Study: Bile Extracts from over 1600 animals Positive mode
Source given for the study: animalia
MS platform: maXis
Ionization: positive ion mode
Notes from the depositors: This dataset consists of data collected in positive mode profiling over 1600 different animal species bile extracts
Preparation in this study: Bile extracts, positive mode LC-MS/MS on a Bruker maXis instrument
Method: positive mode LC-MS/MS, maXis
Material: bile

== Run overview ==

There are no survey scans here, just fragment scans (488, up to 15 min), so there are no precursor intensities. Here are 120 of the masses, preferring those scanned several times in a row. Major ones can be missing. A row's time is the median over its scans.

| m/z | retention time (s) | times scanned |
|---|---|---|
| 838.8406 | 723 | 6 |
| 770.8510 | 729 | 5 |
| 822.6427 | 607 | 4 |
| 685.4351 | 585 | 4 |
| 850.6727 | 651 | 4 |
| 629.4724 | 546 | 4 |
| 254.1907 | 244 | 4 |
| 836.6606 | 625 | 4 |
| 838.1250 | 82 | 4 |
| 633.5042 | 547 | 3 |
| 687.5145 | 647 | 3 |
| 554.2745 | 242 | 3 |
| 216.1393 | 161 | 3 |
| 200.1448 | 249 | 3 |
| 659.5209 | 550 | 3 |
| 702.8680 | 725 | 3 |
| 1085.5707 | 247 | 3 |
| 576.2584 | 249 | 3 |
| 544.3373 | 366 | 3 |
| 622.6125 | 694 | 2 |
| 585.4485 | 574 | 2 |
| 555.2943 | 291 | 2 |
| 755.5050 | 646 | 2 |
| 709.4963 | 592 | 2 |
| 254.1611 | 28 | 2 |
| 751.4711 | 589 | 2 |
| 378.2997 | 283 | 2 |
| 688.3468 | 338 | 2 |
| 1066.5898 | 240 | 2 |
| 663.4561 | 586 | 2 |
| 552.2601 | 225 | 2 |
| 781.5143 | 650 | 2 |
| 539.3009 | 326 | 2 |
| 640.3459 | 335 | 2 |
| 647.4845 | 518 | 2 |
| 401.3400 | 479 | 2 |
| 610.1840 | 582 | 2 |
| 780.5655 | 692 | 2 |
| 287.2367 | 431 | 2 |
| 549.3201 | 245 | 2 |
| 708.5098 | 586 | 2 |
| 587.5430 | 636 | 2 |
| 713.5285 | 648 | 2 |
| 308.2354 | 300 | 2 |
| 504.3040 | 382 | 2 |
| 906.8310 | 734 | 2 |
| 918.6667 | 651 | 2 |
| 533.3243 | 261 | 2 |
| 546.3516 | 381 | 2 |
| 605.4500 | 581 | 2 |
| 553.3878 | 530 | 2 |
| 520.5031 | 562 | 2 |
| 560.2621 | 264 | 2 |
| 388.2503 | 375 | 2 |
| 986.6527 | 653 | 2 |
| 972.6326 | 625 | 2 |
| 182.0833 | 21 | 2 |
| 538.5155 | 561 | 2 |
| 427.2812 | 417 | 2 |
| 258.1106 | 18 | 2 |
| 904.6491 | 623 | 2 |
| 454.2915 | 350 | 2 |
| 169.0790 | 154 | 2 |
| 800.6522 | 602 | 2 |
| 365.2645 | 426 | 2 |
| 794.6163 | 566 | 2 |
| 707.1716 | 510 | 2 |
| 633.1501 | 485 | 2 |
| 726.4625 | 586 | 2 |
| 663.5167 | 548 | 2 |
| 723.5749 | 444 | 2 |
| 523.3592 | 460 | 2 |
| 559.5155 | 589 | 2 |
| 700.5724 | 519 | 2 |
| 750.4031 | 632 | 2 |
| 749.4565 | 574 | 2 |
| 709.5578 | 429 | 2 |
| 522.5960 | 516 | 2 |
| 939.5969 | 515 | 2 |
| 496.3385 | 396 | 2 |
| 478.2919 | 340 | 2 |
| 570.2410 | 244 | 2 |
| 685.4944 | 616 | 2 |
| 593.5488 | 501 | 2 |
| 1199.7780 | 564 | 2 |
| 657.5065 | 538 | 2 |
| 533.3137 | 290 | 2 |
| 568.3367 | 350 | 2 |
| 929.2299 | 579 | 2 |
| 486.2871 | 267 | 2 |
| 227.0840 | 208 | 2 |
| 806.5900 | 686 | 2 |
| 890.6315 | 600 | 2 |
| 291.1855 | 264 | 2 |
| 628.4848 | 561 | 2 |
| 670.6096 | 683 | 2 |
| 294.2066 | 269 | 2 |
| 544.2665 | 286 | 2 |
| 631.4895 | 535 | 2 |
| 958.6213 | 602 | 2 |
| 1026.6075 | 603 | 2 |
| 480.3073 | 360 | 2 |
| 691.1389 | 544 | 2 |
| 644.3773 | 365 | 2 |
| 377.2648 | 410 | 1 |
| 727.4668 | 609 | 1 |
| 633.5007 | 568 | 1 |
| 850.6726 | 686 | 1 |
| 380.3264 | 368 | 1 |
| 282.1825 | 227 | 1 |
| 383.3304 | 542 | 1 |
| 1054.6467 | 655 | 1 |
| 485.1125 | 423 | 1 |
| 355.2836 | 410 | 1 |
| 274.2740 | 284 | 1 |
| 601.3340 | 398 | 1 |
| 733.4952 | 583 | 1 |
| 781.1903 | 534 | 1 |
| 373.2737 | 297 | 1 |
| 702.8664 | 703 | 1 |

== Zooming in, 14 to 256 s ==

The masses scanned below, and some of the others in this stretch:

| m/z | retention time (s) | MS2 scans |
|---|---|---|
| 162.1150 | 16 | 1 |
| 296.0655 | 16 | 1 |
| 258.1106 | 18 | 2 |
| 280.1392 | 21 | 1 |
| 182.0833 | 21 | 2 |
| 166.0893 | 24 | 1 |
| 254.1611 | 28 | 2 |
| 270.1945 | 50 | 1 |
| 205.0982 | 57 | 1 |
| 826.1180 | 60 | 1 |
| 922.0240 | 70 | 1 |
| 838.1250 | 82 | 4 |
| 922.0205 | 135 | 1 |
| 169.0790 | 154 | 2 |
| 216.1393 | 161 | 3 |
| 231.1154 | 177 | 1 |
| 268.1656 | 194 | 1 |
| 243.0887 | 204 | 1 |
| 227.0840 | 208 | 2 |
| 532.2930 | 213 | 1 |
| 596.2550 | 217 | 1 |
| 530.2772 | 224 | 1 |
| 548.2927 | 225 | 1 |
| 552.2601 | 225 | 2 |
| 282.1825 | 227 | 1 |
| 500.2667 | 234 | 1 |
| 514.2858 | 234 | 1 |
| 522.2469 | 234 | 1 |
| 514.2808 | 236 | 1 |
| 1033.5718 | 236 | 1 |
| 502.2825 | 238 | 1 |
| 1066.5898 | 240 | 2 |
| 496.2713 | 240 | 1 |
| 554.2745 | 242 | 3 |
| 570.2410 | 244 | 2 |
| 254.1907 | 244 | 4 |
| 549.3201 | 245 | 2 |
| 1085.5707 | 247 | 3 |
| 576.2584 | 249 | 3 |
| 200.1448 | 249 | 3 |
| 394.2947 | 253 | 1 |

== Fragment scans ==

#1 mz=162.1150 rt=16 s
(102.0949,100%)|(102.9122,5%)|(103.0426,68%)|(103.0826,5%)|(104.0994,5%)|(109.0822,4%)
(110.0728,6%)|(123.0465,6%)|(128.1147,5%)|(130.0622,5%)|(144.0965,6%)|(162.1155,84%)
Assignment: Precursor loses C3H9N to 103.0426, C2H4O2 to 102.0949. Formula: undetermined. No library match.

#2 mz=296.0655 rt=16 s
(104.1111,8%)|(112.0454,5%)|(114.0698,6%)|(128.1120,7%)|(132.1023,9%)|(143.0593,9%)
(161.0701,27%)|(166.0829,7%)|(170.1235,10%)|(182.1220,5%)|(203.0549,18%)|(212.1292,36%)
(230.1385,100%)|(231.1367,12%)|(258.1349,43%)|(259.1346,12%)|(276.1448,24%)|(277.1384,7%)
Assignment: Best ion formula, uncertain: C8H20KNO6P+. A better scan would help confirm this. Much of the strong signal is not assigned to this ion.

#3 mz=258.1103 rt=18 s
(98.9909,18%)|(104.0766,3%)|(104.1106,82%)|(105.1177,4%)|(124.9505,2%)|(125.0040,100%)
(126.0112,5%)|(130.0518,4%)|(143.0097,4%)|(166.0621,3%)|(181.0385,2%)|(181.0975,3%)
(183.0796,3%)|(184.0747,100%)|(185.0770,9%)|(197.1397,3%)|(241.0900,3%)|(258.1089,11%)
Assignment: Ion formula C8H21NO6P+; adduct and structure open. A better scan would help confirm this. Much of the strong signal is not assigned to this ion.

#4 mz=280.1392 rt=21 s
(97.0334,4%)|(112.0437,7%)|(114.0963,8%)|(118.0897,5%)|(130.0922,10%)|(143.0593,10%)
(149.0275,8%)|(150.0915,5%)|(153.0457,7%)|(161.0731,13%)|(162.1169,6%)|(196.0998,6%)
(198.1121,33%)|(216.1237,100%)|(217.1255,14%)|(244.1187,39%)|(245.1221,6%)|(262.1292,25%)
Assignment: Ion C11H22NO7+, likely [M+H]+ of C11H21NO7; structure open. A better scan would help confirm this.
Peak formulas, by exact mass: 150.0915 = C9H12NO+ | 198.1121 = C10H16NO3+ | 216.1237 = C10H18NO4+ | 244.1187 = C11H18NO5+ | 262.1292 = C11H20NO6+

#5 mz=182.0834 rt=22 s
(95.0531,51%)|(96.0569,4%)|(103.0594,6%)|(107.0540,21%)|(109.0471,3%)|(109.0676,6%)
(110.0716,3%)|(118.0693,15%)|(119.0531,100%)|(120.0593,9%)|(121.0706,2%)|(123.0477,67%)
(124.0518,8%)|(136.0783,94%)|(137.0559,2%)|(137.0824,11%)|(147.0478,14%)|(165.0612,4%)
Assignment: Precursor loses CH2O2 to 136.0783. Candidate ion formulas, none certain: C6H16NO3S+, score 0.60. Top candidate: [M+H]+ of C6H15NO3S. If C6H16NO3S+: assigned ions: 147.0478 C6H11O2S+, 136.0783 C5H14NOS+, 123.0477 C4H11O2S+, 119.0531 C5H11OS+, 118.0693 C5H12NS+. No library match.

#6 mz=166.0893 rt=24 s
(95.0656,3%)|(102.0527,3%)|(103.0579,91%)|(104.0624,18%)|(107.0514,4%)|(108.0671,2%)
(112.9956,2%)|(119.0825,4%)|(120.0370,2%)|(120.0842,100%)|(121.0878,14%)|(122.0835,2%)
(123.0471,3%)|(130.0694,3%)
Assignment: Precursor loses CH2O2 to 120.0842. Candidate ion formulas, none certain: C6H16NO2S+, score 0.69. Top candidate: [M+H]+ of C6H15NO2S. If C6H16NO2S+: peaks explained: 120.0842 C5H14NS+, 107.0514 C4H11OS+, 103.0579 C5H11S+. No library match.

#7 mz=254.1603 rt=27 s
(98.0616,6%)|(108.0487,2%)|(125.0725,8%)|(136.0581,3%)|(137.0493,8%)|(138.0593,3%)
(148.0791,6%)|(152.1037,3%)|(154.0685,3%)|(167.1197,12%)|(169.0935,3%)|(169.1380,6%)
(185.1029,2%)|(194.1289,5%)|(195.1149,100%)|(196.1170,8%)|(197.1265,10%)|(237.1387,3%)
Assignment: Best ion formula, uncertain: C11H20N5O2+. A better scan would help confirm this. Much of the strong signal is not assigned to this ion.

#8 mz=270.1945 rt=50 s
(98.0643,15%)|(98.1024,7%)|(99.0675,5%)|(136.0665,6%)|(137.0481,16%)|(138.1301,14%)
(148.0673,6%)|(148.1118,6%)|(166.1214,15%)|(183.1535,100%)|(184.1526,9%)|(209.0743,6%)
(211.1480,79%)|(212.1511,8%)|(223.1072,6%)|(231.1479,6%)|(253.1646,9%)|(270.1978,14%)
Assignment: Fragments with one fitting formula: 148.1118 C10H14N+. Formula: undetermined. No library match.

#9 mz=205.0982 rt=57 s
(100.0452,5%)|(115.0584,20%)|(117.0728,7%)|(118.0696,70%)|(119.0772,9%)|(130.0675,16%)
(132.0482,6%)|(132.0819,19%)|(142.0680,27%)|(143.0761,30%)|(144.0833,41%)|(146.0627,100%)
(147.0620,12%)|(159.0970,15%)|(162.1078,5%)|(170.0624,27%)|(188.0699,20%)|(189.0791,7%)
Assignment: Best ion formula, uncertain: C11H13N2O2+. A better scan would help confirm this. Much of the strong signal is not assigned to this ion.

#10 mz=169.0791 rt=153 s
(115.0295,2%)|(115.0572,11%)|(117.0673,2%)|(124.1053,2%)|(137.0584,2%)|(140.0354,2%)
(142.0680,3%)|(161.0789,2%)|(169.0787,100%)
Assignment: Precursor loses HCN to 142.0680. Candidate ion formulas, none certain: C8H13N2S+, score 0.21. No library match.

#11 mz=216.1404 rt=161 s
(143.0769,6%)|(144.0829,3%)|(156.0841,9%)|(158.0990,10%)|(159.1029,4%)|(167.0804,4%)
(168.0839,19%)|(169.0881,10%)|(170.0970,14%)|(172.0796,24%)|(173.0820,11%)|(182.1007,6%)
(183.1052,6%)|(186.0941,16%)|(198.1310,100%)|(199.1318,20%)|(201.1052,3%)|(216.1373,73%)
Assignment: Precursor loses H2O to 198.1310. Candidate ion formulas, none certain: C11H22NOS+, score 0.80. Top candidate: [M+H]+ of C11H21NOS. If C11H22NOS+: peaks explained: 198.1310 C11H20NS+, 186.0941 C9H16NOS+, 182.1007 C10H16NS+, 172.0796 C8H14NOS+, 168.0839 C9H14NS+, 158.0990 C8H16NS+, 156.0841 C8H14NS+. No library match.

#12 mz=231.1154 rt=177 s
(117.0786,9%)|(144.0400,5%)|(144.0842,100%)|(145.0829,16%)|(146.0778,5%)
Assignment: Candidate ion formulas, none certain: C10H19N2O2S+, score 0.39. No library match.

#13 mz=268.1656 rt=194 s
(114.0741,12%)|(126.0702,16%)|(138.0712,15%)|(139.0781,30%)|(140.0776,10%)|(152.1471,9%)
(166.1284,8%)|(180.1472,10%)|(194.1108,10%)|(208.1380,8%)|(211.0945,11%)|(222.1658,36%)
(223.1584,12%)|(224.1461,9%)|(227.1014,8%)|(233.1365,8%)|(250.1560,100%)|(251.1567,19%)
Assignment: Ion C13H22N3O3+, likely [M+H]+ of C13H21N3O3; structure open.

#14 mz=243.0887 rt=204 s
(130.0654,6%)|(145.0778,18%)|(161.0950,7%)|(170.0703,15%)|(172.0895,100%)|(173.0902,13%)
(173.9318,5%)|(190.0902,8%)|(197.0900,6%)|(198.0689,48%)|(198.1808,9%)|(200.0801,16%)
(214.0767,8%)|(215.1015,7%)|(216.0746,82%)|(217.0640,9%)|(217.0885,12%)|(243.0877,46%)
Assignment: Ion formula C12H11N4O2+; adduct and structure open. A better scan would help confirm this. Much of the strong signal is not assigned to this ion.

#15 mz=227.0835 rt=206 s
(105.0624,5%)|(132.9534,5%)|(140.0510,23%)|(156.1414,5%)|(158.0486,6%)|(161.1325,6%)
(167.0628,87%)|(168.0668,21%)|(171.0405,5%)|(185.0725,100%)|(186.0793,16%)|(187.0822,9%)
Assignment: Precursor loses C2H2O to 185.0725, C2H4O2 to 167.0628. Candidate ion formulas, none certain: C11H16O3P+, score 0.20. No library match.

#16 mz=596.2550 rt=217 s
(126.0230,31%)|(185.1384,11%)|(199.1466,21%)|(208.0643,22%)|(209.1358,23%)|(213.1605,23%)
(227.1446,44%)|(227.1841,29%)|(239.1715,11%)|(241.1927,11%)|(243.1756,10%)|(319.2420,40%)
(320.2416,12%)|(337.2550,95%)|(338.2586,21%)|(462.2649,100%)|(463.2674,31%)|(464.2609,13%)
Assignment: [M+H]+ of C26H45NO10S2; a weak lead is 3-Sulfocholyltaurine, CC(CCC(=O)NCCS(=O)(=O)O)C1CCC2C3C(O)CC4CC(OS(=O)(=O)O)CCC4(C)C3CC(O)C12C or something close to it. Likely class: Steroids and steroid derivatives.
Candidates for C26H45NO10S2 [M+H]+, with the chance of each: 3-Sulfocholyltaurine, CC(CCC(=O)NCCS(=O)(=O)O)C1CCC2C3C(O)CC4CC(OS(=O)(=O)O)CCC4(C)C3CC(O)C12C: 0.40 | CC(CCC(=O)NCCS(=O)(=O)O)C1CCC2C3C(OS(=O)(=O)O)CC4CC(O)CCC4(C)C3CC(O)C12C: 0.13 | CC(CCC(=O)NCCS(=O)(=O)O)C1CCC2C3C(OS(=O)(=O)O)C(O)C4CC(O)CCC4(C)C3CCC12C: 0.06 | not listed: 0.41
Peak formulas, by exact mass: 199.1466 = C15H19+ | 208.0643 = C7H14NO4S+ | 209.1358 = C13H21S+ | 227.1446 = C13H23OS+ | 227.1841 = C14H27S+ | 319.2420 = C24H31+ | 337.2550 = C21H37OS+

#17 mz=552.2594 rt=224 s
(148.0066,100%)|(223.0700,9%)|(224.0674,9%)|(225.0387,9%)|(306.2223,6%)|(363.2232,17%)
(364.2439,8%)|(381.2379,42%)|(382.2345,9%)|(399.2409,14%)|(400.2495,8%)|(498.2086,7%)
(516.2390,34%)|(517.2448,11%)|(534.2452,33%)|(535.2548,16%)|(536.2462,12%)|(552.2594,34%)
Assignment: Ion C26H43NNaO8S+, likely [M+Na]+ of C26H43NO8S; structure open.
Candidates for C26H43NO8S [M+Na]+, with the chance of each: CC(C=CC(=O)NCCS(=O)(=O)O)C1CCC2C3C(O)C(O)C4CC(O)CCC4(C)C3CC(O)C12C: 0.08 | CC(CC(O)C(=O)NCCS(=O)(=O)O)C1CCC2C3C(=O)CC4CC(O)CCC4(C)C3CC(O)C12C (in silico): 0.04 | not listed: 0.88
Peak formulas, by exact mass: 148.0066 = C4H6NO3S+ | 225.0387 = C10H9O6+ | 364.2439 = C19H35NNaO4+ | 381.2379 = C23H34NaO3+ | 399.2409 = C18H39O7S+ | 498.2086 = C22H37NNaO8S+ | 534.2452 = C26H41NNaO7S+ | 535.2548 = C26H42NNaO7S+• | 552.2594 = C26H43NNaO8S+ precursor

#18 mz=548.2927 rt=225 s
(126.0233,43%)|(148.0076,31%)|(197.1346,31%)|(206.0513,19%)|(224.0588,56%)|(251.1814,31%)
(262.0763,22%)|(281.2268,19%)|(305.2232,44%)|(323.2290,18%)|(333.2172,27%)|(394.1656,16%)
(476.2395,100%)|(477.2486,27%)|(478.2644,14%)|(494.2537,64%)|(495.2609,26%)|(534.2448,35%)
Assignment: Best ion formula, uncertain: C26H46NO9S+.
Peak formulas, by exact mass: 197.1346 = C12H21S+ | 224.0588 = C7H14NO5S+ | 251.1814 = C16H27S+ | 281.2268 = C21H29+ | 477.2486 = C23H41O8S+ | 495.2609 = C23H43O9S+

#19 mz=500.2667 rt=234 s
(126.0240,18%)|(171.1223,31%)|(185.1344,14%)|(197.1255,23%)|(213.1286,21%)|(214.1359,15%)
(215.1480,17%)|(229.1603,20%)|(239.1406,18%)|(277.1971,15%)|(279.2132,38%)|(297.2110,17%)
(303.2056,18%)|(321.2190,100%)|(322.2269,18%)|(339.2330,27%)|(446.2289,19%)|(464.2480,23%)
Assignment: Ion C25H42NO7S+, likely [M+H]+ of C25H41NO7S; structure open. Likely class: Steroids and steroid derivatives.
Candidates for C25H41NO7S [M+H]+, with the chance of each: CC(CC(=O)NCCS(=O)(=O)O)C1CCC2C3C(O)CC4CC(=O)CCC4(C)C3CC(O)C12C (in silico): 0.16 | CC(CC(=O)NCCS(=O)(=O)O)C1CCC2C3C(=O)CC4CC(O)CCC4(C)C3C(O)CC12C (in silico): 0.04 | not listed: 0.80
Peak formulas, by exact mass: 185.1344 = C11H21S+ | 213.1286 = C15H17O+ | 214.1359 = C15H18O+• | 229.1603 = C13H25OS+ | 277.1971 = C18H29S+ | 279.2132 = C18H31S+ | 321.2190 = C23H29O+ | 322.2269 = C23H30O+• | 464.2480 = C25H38NO5S+

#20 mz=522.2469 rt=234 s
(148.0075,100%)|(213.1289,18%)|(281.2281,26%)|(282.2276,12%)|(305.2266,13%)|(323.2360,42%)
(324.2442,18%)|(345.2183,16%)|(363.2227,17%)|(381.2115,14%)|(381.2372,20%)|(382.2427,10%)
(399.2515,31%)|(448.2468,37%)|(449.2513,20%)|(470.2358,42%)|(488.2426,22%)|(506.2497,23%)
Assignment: Comes out with scan 19, and together they fit one molecule, C25H41NO7S, as [M+H]+ there and [M+Na]+ here. The ion is then C25H41NNaO7S+.
Peak formulas, by exact mass: 381.2372 = C23H34NaO3+ | 448.2468 = C23H39NNaO4S+

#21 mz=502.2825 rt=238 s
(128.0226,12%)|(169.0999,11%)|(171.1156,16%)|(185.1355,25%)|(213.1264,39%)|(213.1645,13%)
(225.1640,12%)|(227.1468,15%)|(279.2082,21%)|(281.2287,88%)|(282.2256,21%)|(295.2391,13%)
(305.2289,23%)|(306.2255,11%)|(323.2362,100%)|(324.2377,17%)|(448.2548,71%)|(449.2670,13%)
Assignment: Likely CC(CC(=O)NCCS(=O)(=O)O)C1CCC2C3C(O)CC4CC(O)CCC4(C)C3CC(O)C12C or a close isomer (C25H43NO7S, [M+H]+).
Candidates for C25H43NO7S [M+H]+, with the chance of each: CC(CC(=O)NCCS(=O)(=O)O)C1CCC2C3C(O)CC4CC(O)CCC4(C)C3CC(O)C12C: 0.30 | CC12CCC(O)CC1CC(O)C1C2CC(O)C2(C)C(CCCC(=O)NCCS(=O)(=O)O)CCC12: 0.09 | not listed: 0.61
Peak formulas, by exact mass: 169.0999 = C13H13+ | 171.1156 = C13H15+ | 185.1355 = C11H21S+ | 213.1264 = C15H17O+ | 213.1645 = C16H21+ | 225.1640 = C17H21+ | 227.1468 = C13H23OS+ | 281.2287 = C18H33S+ | 282.2256 = C17H32NS+ | 305.2289 = C20H33S+ | 323.2362 = C23H31O+

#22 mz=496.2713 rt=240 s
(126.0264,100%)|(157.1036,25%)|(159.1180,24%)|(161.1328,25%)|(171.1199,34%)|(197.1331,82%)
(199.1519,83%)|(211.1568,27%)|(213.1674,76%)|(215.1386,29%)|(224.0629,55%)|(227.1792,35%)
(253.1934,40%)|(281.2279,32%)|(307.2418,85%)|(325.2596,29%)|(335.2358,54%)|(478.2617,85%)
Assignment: Ion formula C26H42NO6S+; adduct and structure open. Likely class: Steroids and steroid derivatives.
Candidates, with the chance of each: CC(CC(O)C(=O)NCCS(=O)(=O)O)C1CCC2C3C(O)CC4CC(O)CCC4(C)C3CC(O)C12C as [M+H-2H2O]+: 0.11 | CC(CCC(=O)NCCS(=O)(=O)O)C1CCC2C3=CCC4CC(O)CCC4(C)C3CC(=O)C21C as [M+H]+ (in silico): 0.08 | not listed: 0.81
Peak formulas, by exact mass: 157.1036 = C9H17S+ | 161.1328 = C12H17+ | 171.1199 = C10H19S+ | 197.1331 = C15H17+ | 199.1519 = C12H23S+ | 213.1674 = C13H25S+ | 227.1792 = C17H23+ | 253.1934 = C19H25+ | 307.2418 = C23H31+ | 335.2358 = C24H31O+ | 478.2617 = C26H40NO5S+

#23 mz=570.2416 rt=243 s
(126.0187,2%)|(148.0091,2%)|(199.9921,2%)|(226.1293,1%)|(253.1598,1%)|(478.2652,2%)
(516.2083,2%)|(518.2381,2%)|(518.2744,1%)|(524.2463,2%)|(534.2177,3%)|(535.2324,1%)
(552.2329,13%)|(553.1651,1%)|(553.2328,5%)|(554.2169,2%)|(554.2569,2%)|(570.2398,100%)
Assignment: Precursor loses H2O to 552.2329, 3 H2O to 516.2083. Fragments with one fitting formula: 126.0187 C5H4NO3+. Formula: undetermined. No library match.

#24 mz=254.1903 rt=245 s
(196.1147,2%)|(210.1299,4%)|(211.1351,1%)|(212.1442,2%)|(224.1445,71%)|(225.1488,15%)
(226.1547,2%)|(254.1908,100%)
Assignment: Candidate ion formulas, none certain: C18H24N+, score 0.90. Top candidate: [M+H]+ of C18H23N. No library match.

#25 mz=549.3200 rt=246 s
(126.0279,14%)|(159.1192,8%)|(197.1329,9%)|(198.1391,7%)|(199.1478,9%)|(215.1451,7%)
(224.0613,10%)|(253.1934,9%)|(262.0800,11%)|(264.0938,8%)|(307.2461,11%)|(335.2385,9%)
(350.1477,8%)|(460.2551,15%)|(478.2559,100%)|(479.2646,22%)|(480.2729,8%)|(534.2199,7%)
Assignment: Ion C26H49N2O8S+, likely [M+NH4]+ of C26H45NO8S; structure open. A better scan would help confirm this.
Candidates for C26H45NO8S [M+NH4]+, with the chance of each: CC(CCC(=O)NCCS(=O)(=O)O)C1CCC2C3C(O)CC4C(O)C(O)CCC4(C)C3CC(O)C12C: 0.11 | CC(CCC(=O)NCCS(=O)(=O)O)C1CCC2(O)C3C(O)CC4CC(O)CC(O)C4(C)C3CCC12C: 0.05 | CC(CC(O)C(=O)NCCS(=O)(=O)O)C1CC(O)C2C3C(O)CC4CC(O)CCC4(C)C3CCC12C: 0.05 | CC(CCC(=O)NCCS(=O)(=O)O)C1CCC2C3C(O)C(O)C4CC(O)CCC4(C)C3CC(O)C12C (in silico): 0.03 | not listed: 0.76
Peak formulas, by exact mass: 159.1192 = C9H19S+ | 197.1329 = C15H17+ | 199.1478 = C15H19+ | 215.1451 = C12H23OS+ | 253.1934 = C19H25+ | 479.2646 = C23H43O8S+

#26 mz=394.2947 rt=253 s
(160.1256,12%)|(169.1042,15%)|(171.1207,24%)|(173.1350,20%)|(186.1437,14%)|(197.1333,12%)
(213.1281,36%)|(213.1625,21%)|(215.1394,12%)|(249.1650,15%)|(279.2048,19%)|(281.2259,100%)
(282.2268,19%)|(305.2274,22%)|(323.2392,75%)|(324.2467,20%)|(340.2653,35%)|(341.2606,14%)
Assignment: Precursor loses 3 H2O to 340.2653. Formula: undetermined. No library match.

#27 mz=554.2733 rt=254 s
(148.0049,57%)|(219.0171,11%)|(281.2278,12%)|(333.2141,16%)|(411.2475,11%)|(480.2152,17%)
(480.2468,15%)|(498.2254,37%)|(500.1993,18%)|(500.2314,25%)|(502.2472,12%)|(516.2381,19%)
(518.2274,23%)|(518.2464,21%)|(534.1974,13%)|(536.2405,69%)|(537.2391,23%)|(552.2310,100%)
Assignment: Elutes with scan 25, and together they fit one molecule, C26H45NO8S, as [M+NH4]+ there and [M+Na]+ here. That would make the ion C26H45NNaO8S+.

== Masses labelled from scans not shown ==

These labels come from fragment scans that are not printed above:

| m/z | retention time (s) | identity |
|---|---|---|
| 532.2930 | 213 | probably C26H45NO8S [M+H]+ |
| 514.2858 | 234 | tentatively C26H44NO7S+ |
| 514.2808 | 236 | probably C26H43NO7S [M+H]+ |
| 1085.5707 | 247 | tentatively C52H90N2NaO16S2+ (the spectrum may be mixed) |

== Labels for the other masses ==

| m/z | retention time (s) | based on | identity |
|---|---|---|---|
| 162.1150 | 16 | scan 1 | not assigned |
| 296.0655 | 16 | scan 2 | tentatively C8H20KNO6P+ (the spectrum may be mixed) |
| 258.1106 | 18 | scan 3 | probably C8H21NO6P+ (the spectrum may be mixed) |
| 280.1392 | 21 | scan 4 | probably C11H21NO7 [M+H]+ |
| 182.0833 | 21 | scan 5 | not assigned |
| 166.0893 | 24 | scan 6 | not assigned |
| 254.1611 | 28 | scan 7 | tentatively C11H20N5O2+ (the spectrum may be mixed) |
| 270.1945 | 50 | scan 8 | not assigned |
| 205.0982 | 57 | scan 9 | tentatively C11H13N2O2+ (the spectrum may be mixed) |
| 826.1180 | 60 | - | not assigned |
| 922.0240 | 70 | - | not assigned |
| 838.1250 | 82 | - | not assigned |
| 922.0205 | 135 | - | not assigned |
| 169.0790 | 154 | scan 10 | not assigned |
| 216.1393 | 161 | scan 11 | not assigned |
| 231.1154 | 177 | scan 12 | not assigned |
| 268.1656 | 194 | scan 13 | probably C13H21N3O3 [M+H]+ |
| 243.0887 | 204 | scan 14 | probably C12H11N4O2+ (the spectrum may be mixed) |
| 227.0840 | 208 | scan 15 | not assigned |
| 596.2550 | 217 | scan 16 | tentatively 3-Sulfocholyltaurine or an isomer, C26H45NO10S2 [M+H]+ |
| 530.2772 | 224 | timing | probably [M+H]+ of the molecule that gives 552.2601 (C26H43NO8S) |
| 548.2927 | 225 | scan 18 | tentatively C26H46NO9S+ |
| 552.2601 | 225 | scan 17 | probably C26H43NO8S [M+Na]+ |
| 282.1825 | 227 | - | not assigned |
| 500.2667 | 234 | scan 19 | probably C25H41NO7S [M+H]+ |
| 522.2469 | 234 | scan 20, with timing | probably [M+Na]+ of the molecule that gives 500.2667 (C25H41NO7S) |
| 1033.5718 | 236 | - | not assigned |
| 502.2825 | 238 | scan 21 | likely CC(CC(=O)NCCS(=O)(=O)O)C1CCC2C3C(O)CC4CC(O)CCC4(C)C3CC(O)C12C or an isomer, C25H43NO7S [M+H]+ |
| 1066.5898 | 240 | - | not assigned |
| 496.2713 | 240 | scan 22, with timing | probably [M+H-2H2O]+ of the molecule that gives 549.3201 (C26H45NO8S) |
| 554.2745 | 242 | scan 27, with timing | probably [M+Na]+ of the molecule that gives 549.3201 (C26H45NO8S) |
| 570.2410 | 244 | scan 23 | not assigned |
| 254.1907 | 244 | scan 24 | not assigned |
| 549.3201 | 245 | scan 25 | probably C26H45NO8S [M+NH4]+ |
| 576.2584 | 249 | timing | probably [M+2Na-H]+ of the molecule that gives 549.3201 (C26H45NO8S) |
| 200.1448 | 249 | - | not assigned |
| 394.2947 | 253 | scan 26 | not assigned |

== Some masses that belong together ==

- At 225 s, 2 masses probably come from one molecule, C26H43NO8S: 552.2601 [M+Na]+ and 530.2772 [M+H]+.
- At 234 s, 2 masses probably come from one molecule, C25H41NO7S: 500.2667 [M+H]+ and 522.2469 [M+Na]+.
- At 245 s, 4 masses probably come from one molecule, C26H45NO8S: 549.3201 [M+NH4]+, 554.2745 [M+Na]+, 496.2713 [M+H-2H2O]+ and 576.2584 [M+2Na-H]+.